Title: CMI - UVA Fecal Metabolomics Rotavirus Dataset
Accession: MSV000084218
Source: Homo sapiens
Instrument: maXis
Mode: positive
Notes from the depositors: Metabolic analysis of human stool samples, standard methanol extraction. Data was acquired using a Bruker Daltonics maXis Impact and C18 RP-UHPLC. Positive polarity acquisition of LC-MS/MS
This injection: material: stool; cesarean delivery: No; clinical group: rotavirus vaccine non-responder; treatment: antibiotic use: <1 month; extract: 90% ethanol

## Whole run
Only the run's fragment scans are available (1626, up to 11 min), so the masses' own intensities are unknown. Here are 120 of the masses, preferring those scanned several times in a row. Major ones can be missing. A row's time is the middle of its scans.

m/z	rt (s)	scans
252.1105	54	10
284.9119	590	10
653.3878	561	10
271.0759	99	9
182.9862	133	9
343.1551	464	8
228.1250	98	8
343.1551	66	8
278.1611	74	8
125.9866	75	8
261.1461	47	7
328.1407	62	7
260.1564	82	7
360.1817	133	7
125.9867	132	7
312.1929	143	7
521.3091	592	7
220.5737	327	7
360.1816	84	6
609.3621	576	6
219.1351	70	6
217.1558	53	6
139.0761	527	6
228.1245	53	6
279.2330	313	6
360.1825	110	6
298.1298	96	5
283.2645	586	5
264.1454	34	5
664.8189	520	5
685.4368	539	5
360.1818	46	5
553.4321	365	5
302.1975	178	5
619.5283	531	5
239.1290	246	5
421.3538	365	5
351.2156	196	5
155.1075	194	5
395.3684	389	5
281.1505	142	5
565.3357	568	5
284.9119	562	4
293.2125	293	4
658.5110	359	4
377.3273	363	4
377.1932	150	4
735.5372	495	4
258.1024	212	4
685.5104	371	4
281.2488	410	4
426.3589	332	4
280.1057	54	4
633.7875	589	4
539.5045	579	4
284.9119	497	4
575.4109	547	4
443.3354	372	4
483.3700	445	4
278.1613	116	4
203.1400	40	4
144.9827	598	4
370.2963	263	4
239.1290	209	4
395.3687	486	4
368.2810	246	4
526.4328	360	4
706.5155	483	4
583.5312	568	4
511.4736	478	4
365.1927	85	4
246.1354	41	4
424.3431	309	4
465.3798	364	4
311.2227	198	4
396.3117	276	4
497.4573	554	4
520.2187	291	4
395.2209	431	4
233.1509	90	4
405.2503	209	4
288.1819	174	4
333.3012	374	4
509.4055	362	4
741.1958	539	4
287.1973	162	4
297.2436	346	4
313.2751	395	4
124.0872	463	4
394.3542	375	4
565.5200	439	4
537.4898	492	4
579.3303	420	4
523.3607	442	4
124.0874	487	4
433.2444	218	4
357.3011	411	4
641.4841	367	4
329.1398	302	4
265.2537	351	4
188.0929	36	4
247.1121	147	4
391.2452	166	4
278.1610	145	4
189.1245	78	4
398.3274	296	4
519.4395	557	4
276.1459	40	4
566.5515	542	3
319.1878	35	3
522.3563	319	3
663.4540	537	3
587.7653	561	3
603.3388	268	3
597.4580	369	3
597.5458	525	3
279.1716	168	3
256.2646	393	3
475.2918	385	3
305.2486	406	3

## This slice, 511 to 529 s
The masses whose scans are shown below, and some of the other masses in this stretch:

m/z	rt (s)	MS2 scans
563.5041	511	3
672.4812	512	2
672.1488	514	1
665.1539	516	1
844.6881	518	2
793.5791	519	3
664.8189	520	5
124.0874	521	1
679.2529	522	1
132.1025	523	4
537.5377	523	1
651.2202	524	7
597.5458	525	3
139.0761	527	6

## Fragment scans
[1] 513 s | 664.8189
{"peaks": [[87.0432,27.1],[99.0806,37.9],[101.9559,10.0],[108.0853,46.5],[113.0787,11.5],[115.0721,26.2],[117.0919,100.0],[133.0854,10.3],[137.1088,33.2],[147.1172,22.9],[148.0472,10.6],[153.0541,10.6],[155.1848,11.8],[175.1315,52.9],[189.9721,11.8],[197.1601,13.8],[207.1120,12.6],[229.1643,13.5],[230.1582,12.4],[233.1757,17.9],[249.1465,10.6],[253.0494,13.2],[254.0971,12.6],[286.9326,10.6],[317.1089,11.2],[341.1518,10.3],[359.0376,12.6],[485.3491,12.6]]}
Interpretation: By mass alone: 147.1172 C11H15+, 117.0919 C6H13O2+.

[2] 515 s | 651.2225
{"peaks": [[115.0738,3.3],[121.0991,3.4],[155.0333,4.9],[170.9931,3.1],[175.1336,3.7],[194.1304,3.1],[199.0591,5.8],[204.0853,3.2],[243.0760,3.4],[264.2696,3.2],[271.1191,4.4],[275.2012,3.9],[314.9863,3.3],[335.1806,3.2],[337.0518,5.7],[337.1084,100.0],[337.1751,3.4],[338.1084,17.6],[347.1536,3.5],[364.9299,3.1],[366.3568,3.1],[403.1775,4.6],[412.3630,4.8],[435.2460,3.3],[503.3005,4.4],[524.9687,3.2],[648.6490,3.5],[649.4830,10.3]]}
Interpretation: Ion formula probably C36H36NaO10+. Estimated probability 0.59.
Assigned peaks: 403.1775 C22H27O7+; 337.1084 C20H17O5+; 271.1191 C13H19O6+; 199.0591 C7H12NaO5+; 155.0333 C7H7O4+

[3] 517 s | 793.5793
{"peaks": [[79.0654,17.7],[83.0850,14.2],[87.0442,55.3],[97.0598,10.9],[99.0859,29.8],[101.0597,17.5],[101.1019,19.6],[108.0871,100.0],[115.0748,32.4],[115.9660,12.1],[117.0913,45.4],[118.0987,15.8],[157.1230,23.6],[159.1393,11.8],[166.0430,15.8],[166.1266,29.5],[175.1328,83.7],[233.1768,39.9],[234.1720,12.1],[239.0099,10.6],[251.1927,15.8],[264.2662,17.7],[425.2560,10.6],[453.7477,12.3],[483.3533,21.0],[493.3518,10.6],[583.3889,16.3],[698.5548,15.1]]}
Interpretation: By mass alone: 159.1393 C9H19O2+, 157.1230 C9H17O2+, 118.0987 C4H12N3O+, 87.0442 C4H7O2+, 83.0850 C6H11+.

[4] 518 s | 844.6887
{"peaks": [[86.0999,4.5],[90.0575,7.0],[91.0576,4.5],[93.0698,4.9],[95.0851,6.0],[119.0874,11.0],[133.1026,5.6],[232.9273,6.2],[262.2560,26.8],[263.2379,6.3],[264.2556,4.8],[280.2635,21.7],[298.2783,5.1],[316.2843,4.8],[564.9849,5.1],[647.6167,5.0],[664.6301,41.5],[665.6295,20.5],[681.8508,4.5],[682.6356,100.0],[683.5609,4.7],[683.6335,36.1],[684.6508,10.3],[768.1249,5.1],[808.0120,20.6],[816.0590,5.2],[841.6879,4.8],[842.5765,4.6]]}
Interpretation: Probably HexCer 42:1;O4, C48H93NO10, as [M+H]+. Estimated probability 0.75.
Assigned peaks: 684.6508 C42H86NO5+ (loss of C6H8O5); 683.6335 C46H83O3+; 682.6356 C42H84NO5+ (loss of C6H10O5); 647.6167 C46H79O+; 316.2843 C18H38NO3+; 280.2635 C18H34NO+; 263.2379 C18H31O+; 95.0851 C7H11+; 93.0698 C7H9+

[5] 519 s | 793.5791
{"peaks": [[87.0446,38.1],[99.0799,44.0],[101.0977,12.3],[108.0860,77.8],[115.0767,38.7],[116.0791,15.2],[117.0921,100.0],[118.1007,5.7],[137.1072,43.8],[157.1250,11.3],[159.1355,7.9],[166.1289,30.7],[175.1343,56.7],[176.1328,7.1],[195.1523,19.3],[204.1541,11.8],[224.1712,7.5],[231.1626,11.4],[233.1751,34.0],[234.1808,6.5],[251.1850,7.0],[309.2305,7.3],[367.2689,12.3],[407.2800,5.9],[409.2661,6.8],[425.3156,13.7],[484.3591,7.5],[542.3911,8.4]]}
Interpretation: By mass alone: 137.1072 C8H13N2+, 117.0921 C6H13O2+, 87.0446 C4H7O2+.

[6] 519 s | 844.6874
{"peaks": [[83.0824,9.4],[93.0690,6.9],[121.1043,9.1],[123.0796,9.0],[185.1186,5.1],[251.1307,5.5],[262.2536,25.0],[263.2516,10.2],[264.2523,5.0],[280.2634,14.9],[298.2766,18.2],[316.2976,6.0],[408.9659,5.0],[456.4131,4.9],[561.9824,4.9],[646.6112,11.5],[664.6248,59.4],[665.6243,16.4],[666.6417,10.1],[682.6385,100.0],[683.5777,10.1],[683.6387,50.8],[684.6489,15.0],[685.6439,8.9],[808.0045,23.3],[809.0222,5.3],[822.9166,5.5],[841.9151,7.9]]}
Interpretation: A weak lead: HexCer 42:1;O4, C48H93NO10, [M+H]+. Estimated probability 0.65.
Assigned peaks: 684.6489 C42H86NO5+ (loss of C6H8O5); 683.6387 C46H83O3+; 682.6385 C42H84NO5+ (loss of C6H10O5); 666.6417 C42H84NO4+ (loss of C6H10O6); 665.6243 C46H81O2+; 664.6248 C42H82NO4+ (loss of C6H12O6); 646.6112 C42H80NO3+ (loss of C6H14O7); 298.2766 C18H36NO2+; 280.2634 C18H34NO+; 262.2536 C18H32N+; 185.1186 C10H17O3+

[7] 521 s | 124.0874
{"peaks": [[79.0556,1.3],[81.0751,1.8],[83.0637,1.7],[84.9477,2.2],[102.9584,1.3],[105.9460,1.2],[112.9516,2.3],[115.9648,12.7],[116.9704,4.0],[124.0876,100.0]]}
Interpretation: Ion formula C6H10N3+; adduct and structure open. A better scan would help confirm this.

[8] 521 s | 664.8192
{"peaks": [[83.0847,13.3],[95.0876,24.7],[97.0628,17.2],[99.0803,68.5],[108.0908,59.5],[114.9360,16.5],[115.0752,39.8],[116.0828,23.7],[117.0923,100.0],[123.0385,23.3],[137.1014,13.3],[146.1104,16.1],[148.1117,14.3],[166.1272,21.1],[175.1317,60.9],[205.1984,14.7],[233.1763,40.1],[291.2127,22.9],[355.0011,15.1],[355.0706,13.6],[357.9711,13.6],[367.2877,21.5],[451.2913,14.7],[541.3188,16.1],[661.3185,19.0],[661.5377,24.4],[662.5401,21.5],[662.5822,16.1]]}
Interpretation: By mass alone: 148.1117 C10H14N+.

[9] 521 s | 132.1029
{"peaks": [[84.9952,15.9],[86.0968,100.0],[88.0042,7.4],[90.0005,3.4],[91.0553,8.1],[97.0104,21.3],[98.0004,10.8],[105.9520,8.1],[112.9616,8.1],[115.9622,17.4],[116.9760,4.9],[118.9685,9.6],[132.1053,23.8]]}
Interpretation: Tentatively Leucine, CC(C)CC(N)C(=O)O or a related isomer (C6H13NO2, [M+H]+). Estimated probability 0.50. Class: Carboxylic acids and derivatives.
Assigned peaks: 86.0968 C5H12N+ (loss of CH2O2)

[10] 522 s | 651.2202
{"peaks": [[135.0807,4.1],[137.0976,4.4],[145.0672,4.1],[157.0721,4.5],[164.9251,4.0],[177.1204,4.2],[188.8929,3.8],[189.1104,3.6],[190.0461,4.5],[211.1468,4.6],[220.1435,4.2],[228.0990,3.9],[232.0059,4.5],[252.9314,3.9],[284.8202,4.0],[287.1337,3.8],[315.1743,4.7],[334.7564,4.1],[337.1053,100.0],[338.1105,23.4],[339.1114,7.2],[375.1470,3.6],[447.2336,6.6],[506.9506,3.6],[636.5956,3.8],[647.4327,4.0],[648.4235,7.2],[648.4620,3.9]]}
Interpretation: Ion formula probably C36H36NaO10+. A better scan would help confirm this. Estimated probability 0.67.
Assigned peaks: 447.2336 C32H31O2+; 337.1053 C18H18NaO5+; 135.0807 C9H11O+

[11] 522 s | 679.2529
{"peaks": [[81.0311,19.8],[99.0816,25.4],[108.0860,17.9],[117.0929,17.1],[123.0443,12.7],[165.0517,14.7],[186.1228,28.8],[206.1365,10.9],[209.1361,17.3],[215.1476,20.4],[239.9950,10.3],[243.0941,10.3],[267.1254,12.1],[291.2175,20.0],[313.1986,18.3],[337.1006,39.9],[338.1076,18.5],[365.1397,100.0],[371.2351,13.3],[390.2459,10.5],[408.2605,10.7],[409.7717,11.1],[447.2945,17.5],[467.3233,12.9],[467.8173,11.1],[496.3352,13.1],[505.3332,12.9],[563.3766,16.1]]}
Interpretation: By mass alone: 99.0816 C6H11O+.

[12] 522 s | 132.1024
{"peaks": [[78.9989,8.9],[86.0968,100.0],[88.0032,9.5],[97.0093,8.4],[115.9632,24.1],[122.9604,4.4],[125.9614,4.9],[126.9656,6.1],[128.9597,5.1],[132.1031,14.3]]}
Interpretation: Tentatively Leucine, CC(C)CC(N)C(=O)O or a related isomer (C6H13NO2, [M+H]+). Estimated probability 0.51. Class: Carboxylic acids and derivatives.
Assigned peaks: 132.1031 precursor; 86.0968 C5H12N+ (loss of CH2O2)

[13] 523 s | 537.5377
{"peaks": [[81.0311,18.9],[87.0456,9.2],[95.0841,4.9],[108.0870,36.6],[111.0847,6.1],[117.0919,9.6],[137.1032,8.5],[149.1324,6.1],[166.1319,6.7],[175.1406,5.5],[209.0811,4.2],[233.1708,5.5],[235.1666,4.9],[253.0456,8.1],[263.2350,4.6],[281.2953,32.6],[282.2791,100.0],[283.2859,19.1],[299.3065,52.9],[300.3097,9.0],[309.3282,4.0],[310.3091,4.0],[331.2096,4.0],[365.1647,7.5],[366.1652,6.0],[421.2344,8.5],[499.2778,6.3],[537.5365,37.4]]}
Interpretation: Likely formula C34H68N2O2 ([M+H]+, ion C34H69N2O2+). Estimated probability 0.82. Class: Fatty Acyls.
Structure candidates for C34H68N2O2 [M+H]+, most likely first: 0.31 N-[2-(hexadecanoylamino)ethyl]hexadecanamide, CCCCCCCCCCCCCCCC(=O)NCCNC(=O)CCCCCCCCCCCCCCC; 0.08 2-hexyl-N-[2-(2-hexyldecanoylamino)ethyl]decanamide, CCCCCCCCC(CCCCCC)C(=O)NCCNC(=O)C(CCCCCC)CCCCCCCC; 0.61 none of these
Assigned peaks: 537.5365 precursor; 299.3065 C18H39N2O+; 282.2791 C18H36NO+; 281.2953 C18H37N2+; 149.1324 C11H17+; 117.0919 C6H13O2+

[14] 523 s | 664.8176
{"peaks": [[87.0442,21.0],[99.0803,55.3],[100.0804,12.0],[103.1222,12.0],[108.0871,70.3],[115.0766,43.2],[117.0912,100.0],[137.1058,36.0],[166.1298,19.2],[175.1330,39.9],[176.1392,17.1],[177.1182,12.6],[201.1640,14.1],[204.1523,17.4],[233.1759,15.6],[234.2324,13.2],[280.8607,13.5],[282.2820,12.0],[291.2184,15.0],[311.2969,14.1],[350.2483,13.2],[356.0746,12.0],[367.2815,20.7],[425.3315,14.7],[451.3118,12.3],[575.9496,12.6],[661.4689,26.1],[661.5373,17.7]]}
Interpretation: By mass alone: 87.0442 C4H7O2+.

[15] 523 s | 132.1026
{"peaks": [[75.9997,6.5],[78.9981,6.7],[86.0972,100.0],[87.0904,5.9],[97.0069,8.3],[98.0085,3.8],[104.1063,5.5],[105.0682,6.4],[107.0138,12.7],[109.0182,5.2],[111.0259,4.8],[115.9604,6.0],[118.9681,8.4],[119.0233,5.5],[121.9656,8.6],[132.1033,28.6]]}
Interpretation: Likely formula C6H13NO2 ([M+H]+, ion C6H14NO2+). Estimated probability 0.94. Class: Carboxylic acids and derivatives.
Structure candidates for C6H13NO2 [M+H]+, most likely first: 0.50 Leucine, CC(C)CC(N)C(=O)O; 0.07 Isoleucine, CCC(C)C(N)C(=O)O; 0.43 none of these
Assigned peaks: 132.1033 precursor; 104.1063 C5H14NO+ (loss of CO); 86.0972 C5H12N+ (loss of CH2O2)

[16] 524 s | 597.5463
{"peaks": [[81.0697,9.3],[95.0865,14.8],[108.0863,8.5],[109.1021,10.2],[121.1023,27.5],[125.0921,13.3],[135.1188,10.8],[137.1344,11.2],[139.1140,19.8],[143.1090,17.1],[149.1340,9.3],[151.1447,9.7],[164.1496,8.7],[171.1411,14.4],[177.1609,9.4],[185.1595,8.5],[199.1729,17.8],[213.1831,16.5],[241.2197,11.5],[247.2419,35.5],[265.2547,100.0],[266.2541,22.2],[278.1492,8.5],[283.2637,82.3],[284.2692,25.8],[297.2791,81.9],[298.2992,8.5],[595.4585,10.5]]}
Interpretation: Ion formula probably C37H73O5+. Estimated probability 0.84. Class: Fatty Acyls.
Structure candidates for C37H72O5 [M+H]+, most likely first: 0.21 (18-methoxy-18-oxooctadecan-7-yl) 12-hydroxyoctadecanoate, CCCCCCC(O)CCCCCCCCCCC(=O)OC(CCCCCC)CCCCCCCCCCC(=O)OC; 0.79 none of these
Assigned peaks: 297.2791 C19H37O2+; 283.2637 C18H35O2+; 265.2547 C18H33O+; 247.2419 C18H31+; 121.1023 C9H13+; 109.1021 C8H13+; 95.0865 C7H11+; 81.0697 C6H9+

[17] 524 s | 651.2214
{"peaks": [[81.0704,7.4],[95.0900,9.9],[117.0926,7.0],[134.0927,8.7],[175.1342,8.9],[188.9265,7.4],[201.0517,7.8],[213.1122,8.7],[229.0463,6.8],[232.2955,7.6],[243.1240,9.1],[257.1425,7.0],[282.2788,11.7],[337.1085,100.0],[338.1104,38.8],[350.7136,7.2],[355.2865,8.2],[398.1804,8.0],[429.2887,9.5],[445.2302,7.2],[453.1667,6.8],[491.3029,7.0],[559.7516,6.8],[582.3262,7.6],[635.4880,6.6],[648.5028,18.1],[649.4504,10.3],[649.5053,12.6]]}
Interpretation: Ion formula probably C36H36NaO10+. Estimated probability 0.57.
Assigned peaks: 453.1667 C27H26NaO5+ (loss of C9H10O5); 337.1085 C20H17O5+; 243.1240 C12H19O5+; 229.0463 C11H10NaO4+; 213.1122 C11H17O4+; 201.0517 C10H10NaO3+; 175.1342 C9H19O3+; 81.0704 C6H9+

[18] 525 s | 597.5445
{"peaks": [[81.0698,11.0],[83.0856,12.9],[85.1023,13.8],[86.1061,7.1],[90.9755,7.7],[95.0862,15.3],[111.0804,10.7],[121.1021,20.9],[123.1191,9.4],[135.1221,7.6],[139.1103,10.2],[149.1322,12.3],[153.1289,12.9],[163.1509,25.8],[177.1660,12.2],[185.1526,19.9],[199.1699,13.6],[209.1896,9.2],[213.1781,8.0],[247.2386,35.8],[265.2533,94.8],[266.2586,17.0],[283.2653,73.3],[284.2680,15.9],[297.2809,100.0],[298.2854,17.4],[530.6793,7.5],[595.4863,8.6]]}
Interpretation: Likely formula C37H72O5 ([M+H]+, ion C37H73O5+). Estimated probability 0.87. Class: Fatty Acyls.
Structure candidates for C37H72O5 [M+H]+, most likely first: 0.10 (18-methoxy-18-oxooctadecan-7-yl) 12-hydroxyoctadecanoate, CCCCCCC(O)CCCCCCCCCCC(=O)OC(CCCCCC)CCCCCCCCCCC(=O)OC; 0.03 CCCCCCCCC(CCCCCCCCC(=O)OC)OC(=O)CCCCCCCCCCC(O)CCCCCC (in silico); 0.87 none of these
Assigned peaks: 297.2809 C19H37O2+; 283.2653 C18H35O2+; 265.2533 C18H33O+; 209.1896 C14H25O+; 199.1699 C12H23O2+; 149.1322 C11H17+; 121.1021 C9H13+; 111.0804 C7H11O+; 95.0862 C7H11+; 85.1023 C6H13+; 83.0856 C6H11+; 81.0698 C6H9+

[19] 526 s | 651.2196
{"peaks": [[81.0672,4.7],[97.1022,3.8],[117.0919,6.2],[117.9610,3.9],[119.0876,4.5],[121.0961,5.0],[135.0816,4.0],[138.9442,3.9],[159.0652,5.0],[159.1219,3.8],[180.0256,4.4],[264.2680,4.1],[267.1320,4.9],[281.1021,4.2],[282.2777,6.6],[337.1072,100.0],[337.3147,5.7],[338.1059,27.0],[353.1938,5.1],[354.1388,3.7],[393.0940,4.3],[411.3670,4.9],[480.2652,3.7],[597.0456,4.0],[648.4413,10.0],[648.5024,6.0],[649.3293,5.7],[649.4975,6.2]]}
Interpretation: Ion formula probably C36H36NaO10+. A better scan would help confirm this. Estimated probability 0.70.
Assigned peaks: 393.0940 C20H18NaO7+; 281.1021 C14H17O6+; 159.0652 C7H11O4+; 117.0919 C6H13O2+

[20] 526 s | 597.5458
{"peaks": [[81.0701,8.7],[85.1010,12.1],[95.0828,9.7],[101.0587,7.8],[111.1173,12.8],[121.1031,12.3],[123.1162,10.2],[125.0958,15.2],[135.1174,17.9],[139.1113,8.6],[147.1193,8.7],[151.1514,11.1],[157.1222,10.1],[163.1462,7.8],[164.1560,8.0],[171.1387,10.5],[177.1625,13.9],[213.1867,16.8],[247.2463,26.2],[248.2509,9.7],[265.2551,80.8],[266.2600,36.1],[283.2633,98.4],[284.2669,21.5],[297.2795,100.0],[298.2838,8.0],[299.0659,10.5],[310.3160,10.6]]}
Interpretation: Likely formula C37H72O5 ([M+H]+, ion C37H73O5+). Estimated probability 0.88. Class: Fatty Acyls.
Structure candidates for C37H72O5 [M+H]+, most likely first: 0.10 (18-methoxy-18-oxooctadecan-7-yl) 12-hydroxyoctadecanoate, CCCCCCC(O)CCCCCCCCCCC(=O)OC(CCCCCC)CCCCCCCCCCC(=O)OC; 0.03 CCCCCCCCC(CCCCCCCCC(=O)OC)OC(=O)CCCCCCCCCCC(O)CCCCCC (in silico); 0.87 none of these
Assigned peaks: 297.2795 C19H37O2+; 283.2633 C18H35O2+; 213.1867 C13H25O2+; 171.1387 C10H19O2+; 157.1222 C9H17O2+; 139.1113 C9H15O+; 135.1174 C10H15+; 125.0958 C8H13O+; 123.1162 C9H15+; 111.1173 C8H15+; 85.1010 C6H13+; 81.0701 C6H9+

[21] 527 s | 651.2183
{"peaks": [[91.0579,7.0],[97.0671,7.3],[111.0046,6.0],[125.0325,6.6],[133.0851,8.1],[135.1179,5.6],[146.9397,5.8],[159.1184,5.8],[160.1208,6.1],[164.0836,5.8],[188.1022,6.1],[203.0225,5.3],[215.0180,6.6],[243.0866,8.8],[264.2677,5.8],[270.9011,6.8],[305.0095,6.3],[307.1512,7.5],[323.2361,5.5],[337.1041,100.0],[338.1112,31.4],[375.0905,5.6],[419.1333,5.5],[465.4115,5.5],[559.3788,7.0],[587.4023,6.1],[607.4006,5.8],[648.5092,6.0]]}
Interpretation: Ion formula probably C36H36NaO10+. A better scan would help confirm this. Estimated probability 0.65.
Assigned peaks: 337.1041 C18H18NaO5+; 307.1512 C15H24NaO5+; 243.0866 C11H15O6+; 135.1179 C10H15+; 111.0046 C3H4NaO3+

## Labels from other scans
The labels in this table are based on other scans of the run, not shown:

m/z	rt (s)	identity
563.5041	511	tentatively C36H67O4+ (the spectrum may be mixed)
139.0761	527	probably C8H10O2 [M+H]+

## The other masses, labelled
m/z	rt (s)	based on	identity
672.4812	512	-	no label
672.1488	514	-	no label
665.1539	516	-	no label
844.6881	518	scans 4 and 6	likely HexCer 42:1;O4, C48H93NO10 [M+H]+
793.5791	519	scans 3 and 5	no label
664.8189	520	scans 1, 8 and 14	no label
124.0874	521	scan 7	probably C6H10N3+
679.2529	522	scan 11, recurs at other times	no label (perhaps background, or a peak's tail)
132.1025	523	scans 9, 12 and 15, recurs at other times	tentatively Leucine or an isomer, C6H13NO2 [M+H]+ (perhaps background, or a peak's tail)
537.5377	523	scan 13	probably C34H68N2O2 [M+H]+
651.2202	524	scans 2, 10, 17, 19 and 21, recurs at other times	tentatively C36H36NaO10+ (perhaps background, or a peak's tail)
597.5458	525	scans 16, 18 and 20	probably C37H72O5 [M+H]+